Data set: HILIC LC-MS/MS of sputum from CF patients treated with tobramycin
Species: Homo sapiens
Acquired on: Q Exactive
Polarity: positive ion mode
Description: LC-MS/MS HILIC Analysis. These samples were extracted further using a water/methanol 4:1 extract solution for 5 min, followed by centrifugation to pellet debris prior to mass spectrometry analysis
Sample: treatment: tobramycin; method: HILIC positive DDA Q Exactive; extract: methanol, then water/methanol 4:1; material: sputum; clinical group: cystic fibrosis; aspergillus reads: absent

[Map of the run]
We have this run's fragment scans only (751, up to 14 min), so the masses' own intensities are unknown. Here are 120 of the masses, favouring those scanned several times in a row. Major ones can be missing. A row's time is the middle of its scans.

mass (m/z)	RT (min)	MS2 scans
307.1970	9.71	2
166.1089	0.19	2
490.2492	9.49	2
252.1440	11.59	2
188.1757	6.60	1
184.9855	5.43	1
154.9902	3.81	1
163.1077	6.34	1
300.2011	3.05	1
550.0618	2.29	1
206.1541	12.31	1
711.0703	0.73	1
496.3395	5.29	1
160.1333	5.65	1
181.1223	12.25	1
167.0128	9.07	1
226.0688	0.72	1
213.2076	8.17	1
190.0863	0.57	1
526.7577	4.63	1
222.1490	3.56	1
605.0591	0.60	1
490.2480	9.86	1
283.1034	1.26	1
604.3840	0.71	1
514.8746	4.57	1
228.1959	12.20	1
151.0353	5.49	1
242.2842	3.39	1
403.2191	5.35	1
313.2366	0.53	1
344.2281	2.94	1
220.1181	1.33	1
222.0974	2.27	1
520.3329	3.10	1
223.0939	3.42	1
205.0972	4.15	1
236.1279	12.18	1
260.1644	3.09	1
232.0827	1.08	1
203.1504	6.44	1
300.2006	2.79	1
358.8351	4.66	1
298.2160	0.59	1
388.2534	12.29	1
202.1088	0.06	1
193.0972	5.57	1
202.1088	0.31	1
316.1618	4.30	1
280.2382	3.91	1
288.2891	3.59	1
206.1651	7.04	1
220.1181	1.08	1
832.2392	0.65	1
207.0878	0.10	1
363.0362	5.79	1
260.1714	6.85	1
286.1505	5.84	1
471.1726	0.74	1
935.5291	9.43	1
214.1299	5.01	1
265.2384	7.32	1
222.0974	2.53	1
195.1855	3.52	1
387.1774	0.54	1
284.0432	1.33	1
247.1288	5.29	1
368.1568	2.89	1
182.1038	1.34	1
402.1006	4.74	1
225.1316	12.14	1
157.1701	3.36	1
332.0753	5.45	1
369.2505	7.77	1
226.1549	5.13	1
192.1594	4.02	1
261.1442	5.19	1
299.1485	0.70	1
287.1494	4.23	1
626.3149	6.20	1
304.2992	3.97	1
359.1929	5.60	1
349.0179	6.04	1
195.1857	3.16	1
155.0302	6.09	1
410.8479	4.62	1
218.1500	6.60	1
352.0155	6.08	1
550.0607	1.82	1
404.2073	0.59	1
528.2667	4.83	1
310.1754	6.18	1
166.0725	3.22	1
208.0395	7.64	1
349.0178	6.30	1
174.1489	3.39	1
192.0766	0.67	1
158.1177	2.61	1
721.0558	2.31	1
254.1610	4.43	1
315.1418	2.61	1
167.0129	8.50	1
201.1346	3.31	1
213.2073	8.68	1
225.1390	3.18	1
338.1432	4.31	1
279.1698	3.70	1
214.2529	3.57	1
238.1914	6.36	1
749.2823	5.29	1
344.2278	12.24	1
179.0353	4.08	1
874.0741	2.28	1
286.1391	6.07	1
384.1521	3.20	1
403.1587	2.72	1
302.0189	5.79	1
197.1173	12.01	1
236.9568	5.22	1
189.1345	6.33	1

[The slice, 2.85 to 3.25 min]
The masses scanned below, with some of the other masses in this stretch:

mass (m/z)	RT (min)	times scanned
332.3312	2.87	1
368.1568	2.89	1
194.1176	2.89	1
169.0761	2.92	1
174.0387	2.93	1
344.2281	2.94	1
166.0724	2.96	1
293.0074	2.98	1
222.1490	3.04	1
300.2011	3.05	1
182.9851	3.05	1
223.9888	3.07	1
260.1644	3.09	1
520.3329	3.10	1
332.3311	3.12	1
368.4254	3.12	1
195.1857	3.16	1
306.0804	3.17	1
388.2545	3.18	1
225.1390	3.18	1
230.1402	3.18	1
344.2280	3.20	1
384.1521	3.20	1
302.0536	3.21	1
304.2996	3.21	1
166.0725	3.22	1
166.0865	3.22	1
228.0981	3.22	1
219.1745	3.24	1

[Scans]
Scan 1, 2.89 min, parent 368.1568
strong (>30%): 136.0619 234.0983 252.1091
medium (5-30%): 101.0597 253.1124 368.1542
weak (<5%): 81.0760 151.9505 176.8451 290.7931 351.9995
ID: Tentative composition C15H22N5O6+. Likely class: Purine nucleosides.
Fragment ions: 368.1542 C15H22N5O6+ (precursor); 252.1091 C10H14N5O3+ (loss of C5H8O3); 234.0983 C10H12N5O2+ (loss of C5H10O4); 136.0619 C5H6N5+; 101.0597 C5H9O2+
Possible structures for C15H21N5O6 [M+H]+ (probability): 5'-(3''-deoxy-ribofuranosyl)-3'-deoxyadenosine, Nc1ncnc2c1ncn2C1OC(COC2OC(CO)CC2O)CC1O 15%; not listed 85%

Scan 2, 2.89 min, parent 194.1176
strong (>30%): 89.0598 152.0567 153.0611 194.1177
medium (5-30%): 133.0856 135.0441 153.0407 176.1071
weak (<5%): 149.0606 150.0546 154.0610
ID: Composition C11H16NO2+; not identified further. Much of the strong signal is not assigned to this ion.

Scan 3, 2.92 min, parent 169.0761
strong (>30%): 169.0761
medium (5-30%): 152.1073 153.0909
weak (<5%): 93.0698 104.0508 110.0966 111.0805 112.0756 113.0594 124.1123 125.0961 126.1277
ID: Small ions: 93.0698 C7H9+. No confident formula. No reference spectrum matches.

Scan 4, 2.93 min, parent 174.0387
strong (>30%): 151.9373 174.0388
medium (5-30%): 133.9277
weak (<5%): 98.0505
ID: Likely inorganic or metal-containing ion. This scan alone may not settle the call.

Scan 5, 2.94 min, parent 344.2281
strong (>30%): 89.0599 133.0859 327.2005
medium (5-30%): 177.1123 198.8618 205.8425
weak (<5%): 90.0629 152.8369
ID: [M+NH4]+ of C14H30O8; best candidate, uncertain: heptaethylene glycol, OCCOCCOCCOCCOCCOCCOCCO. Likely class: Organooxygen compounds.
Fragment ions: 327.2005 C14H31O8+ (loss of NH3); 177.1123 C8H17O4+; 133.0859 C6H13O3+; 89.0599 C4H9O2+
Possible structures for C14H30O8 [M+NH4]+ (probability): heptaethylene glycol, OCCOCCOCCOCCOCCOCCOCCO 66%; not listed 34%

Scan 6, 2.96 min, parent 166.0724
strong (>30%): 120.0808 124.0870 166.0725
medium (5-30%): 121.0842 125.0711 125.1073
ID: Tentative composition C6H8N5O+. Much of the strong signal is not assigned to this ion.

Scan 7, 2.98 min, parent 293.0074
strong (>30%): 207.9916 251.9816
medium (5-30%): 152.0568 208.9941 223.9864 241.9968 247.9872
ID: Formula candidates: C8H9N2O8S+ 0.53. If right, neutral C8H8N2O8S, [M+H]+. If C8H9N2O8S+: fragments: 251.9816 C6H6NO8S+, 223.9864 C5H6NO7S+, 207.9916 C5H6NO6S+. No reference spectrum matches.

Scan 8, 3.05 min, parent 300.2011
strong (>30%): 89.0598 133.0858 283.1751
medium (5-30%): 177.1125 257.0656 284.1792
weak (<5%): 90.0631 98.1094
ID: Likely Hexaethylene glycol, OCCOCCOCCOCCOCCOCCO (C12H26O7, [M+NH4]+). Likely class: Organooxygen compounds.
Fragment ions: 283.1751 C12H27O7+ (loss of NH3); 133.0858 C6H13O3+ (*CCOCCOCCO); 89.0598 C4H9O2+ (*CCOCCO)
Possible structures for C12H26O7 [M+NH4]+ (probability): Hexaethylene glycol, OCCOCCOCCOCCOCCOCCO 72%; not listed 28%

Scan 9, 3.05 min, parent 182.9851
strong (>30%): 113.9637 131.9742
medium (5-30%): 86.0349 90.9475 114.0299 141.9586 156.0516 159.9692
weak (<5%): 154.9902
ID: Likely inorganic or metal-containing ion.

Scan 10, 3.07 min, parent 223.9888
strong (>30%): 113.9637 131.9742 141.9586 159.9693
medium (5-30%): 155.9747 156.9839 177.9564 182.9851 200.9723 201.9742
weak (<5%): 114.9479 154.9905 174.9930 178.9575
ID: Likely inorganic or metal-containing ion.

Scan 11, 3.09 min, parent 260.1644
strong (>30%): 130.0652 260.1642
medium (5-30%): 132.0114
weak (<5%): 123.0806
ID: Tentative composition C16H22NO2+.
Fragment ions: 260.1642 C16H22NO2+ (precursor); 130.0652 C9H8N+ (loss of C7H14O2); 123.0806 C8H11O+ (loss of C8H11NO)
Possible structures for C16H21NO2 [M+H]+ (probability): hexyl 2-(1H-indol-3-yl)acetate, CCCCCCOC(=O)Cc1c[nH]c2ccccc12 27%; pentyl 3-(1H-indol-3-yl)propanoate, CCCCCOC(=O)CCc1c[nH]c2ccccc12 3%; not listed 70%

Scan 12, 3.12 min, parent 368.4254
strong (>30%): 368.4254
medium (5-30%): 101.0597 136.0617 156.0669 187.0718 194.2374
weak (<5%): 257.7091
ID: Tentative composition C25H54N+.

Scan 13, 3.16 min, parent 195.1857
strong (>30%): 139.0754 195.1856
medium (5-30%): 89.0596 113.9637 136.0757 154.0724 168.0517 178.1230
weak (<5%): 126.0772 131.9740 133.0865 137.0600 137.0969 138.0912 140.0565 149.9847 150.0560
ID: No confident formula. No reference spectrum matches.

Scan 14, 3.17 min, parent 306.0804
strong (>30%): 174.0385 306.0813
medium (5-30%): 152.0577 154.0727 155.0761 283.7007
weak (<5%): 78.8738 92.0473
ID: Ion C10H13N5NaO5+, likely [M+Na]+ of C10H13N5O5; structure open. This ion alone may not settle the call.
Fragment ions: 306.0813 C10H13N5NaO5+ (precursor); 174.0385 C5H5N5NaO+ (loss of C5H8O4); 154.0727 C5H8N5O+ (loss of C5H5NaO4); 92.0473 C4H7NNa+

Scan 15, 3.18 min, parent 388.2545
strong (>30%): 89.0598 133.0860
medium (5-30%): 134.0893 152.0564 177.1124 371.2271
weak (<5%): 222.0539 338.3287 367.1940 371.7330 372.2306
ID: [M+NH4]+ of C16H34O9; best candidate, uncertain: Octaethylene glycol, OCCOCCOCCOCCOCCOCCOCCOCCO. Likely class: Organooxygen compounds.
Fragment ions: 371.2271 C16H35O9+ (loss of NH3); 177.1124 C8H17O4+; 133.0860 C6H13O3+; 89.0598 C4H9O2+
Possible structures for C16H34O9 [M+NH4]+ (probability): Octaethylene glycol, OCCOCCOCCOCCOCCOCCOCCOCCO 69%; not listed 31%

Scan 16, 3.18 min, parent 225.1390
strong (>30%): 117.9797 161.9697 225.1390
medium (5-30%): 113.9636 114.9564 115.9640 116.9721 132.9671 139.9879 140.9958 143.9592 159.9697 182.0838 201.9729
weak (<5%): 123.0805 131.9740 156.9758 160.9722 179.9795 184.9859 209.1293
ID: Likely inorganic or metal-containing ion.

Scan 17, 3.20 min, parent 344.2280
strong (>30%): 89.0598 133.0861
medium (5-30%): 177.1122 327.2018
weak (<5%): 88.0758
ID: [M+NH4]+ of C14H30O8; best candidate, uncertain: heptaethylene glycol, OCCOCCOCCOCCOCCOCCOCCO. Likely class: Organooxygen compounds.
Fragment ions: 327.2018 C14H31O8+ (loss of NH3); 177.1122 C8H17O4+; 133.0861 C6H13O3+; 89.0598 C4H9O2+
Possible structures for C14H30O8 [M+NH4]+ (probability): heptaethylene glycol, OCCOCCOCCOCCOCCOCCOCCO 66%; not listed 34%

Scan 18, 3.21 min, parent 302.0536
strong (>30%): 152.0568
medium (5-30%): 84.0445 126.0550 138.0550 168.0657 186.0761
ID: Tentative composition C8H16NO9S+. This scan alone may not settle the call.

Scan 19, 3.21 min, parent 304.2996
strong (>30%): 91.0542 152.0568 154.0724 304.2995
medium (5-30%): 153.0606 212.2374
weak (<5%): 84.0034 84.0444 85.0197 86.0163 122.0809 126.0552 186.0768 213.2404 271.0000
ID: [M]+ of C21H38N; probably Benzododecinium, CCCCCCCCCCCC[N+](C)(C)Cc1ccccc1 or a near isomer.

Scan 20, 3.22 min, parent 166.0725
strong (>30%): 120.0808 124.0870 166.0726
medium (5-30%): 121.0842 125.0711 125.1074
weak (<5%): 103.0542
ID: Tentative composition C6H8N5O+. Much of the strong signal is not assigned to this ion.

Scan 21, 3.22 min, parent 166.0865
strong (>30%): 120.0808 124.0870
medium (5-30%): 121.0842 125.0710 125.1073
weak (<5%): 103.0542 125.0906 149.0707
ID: Tentatively Phenylalanine, NC(Cc1ccccc1)C(=O)O or a related isomer (C9H11NO2, [M+H]+). Likely class: Carboxylic acids and derivatives.
Fragment ions: 120.0808 C8H10N+ (loss of CH2O2); 103.0542 C8H7+ (loss of CH5NO2)
Possible structures for C9H11NO2 [M+H]+ (probability): Phenylalanine, NC(Cc1ccccc1)C(=O)O 44%; not listed 56%

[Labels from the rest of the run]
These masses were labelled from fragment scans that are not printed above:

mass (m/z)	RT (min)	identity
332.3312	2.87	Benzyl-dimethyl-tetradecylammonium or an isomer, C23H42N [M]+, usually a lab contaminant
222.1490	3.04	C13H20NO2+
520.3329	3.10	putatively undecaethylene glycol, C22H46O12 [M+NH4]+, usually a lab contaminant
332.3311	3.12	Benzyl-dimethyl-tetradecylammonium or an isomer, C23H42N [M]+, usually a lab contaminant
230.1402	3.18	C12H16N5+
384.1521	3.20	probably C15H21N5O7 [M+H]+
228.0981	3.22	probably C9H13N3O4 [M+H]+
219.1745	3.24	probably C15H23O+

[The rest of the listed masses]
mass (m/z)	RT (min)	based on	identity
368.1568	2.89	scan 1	tentatively C15H22N5O6+
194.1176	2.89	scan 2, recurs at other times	probably C11H16NO2+ (the spectrum may be mixed) (perhaps background, or a peak's tail)
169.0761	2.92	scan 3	unlabelled
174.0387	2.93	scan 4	probably an inorganic or metal-containing ion
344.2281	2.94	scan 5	tentatively heptaethylene glycol, C14H30O8 [M+NH4]+, usually a lab contaminant
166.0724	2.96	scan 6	tentatively C6H8N5O+ (the spectrum may be mixed)
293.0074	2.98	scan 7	unlabelled
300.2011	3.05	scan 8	likely Hexaethylene glycol, C12H26O7 [M+NH4]+, usually a lab contaminant
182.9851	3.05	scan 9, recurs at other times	probably an inorganic or metal-containing ion (perhaps background, or a peak's tail)
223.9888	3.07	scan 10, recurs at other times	probably an inorganic or metal-containing ion (perhaps background, or a peak's tail)
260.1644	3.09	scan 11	tentatively C16H22NO2+
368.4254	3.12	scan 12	tentatively C25H54N+
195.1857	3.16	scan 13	unlabelled
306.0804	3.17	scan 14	probably C10H13N5O5 [M+Na]+
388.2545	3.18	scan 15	tentatively Octaethylene glycol, C16H34O9 [M+NH4]+, usually a lab contaminant
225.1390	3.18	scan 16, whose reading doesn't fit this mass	unlabelled
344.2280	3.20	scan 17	tentatively heptaethylene glycol, C14H30O8 [M+NH4]+, usually a lab contaminant
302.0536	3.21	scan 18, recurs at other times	tentatively C8H16NO9S+ (perhaps background, or a peak's tail)
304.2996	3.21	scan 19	likely Benzododecinium or an isomer, C21H38N [M]+, usually a lab contaminant
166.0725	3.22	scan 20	tentatively C6H8N5O+ (the spectrum may be mixed)
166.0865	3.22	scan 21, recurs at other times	tentatively Phenylalanine or an isomer, C9H11NO2 [M+H]+ (perhaps background, or a peak's tail)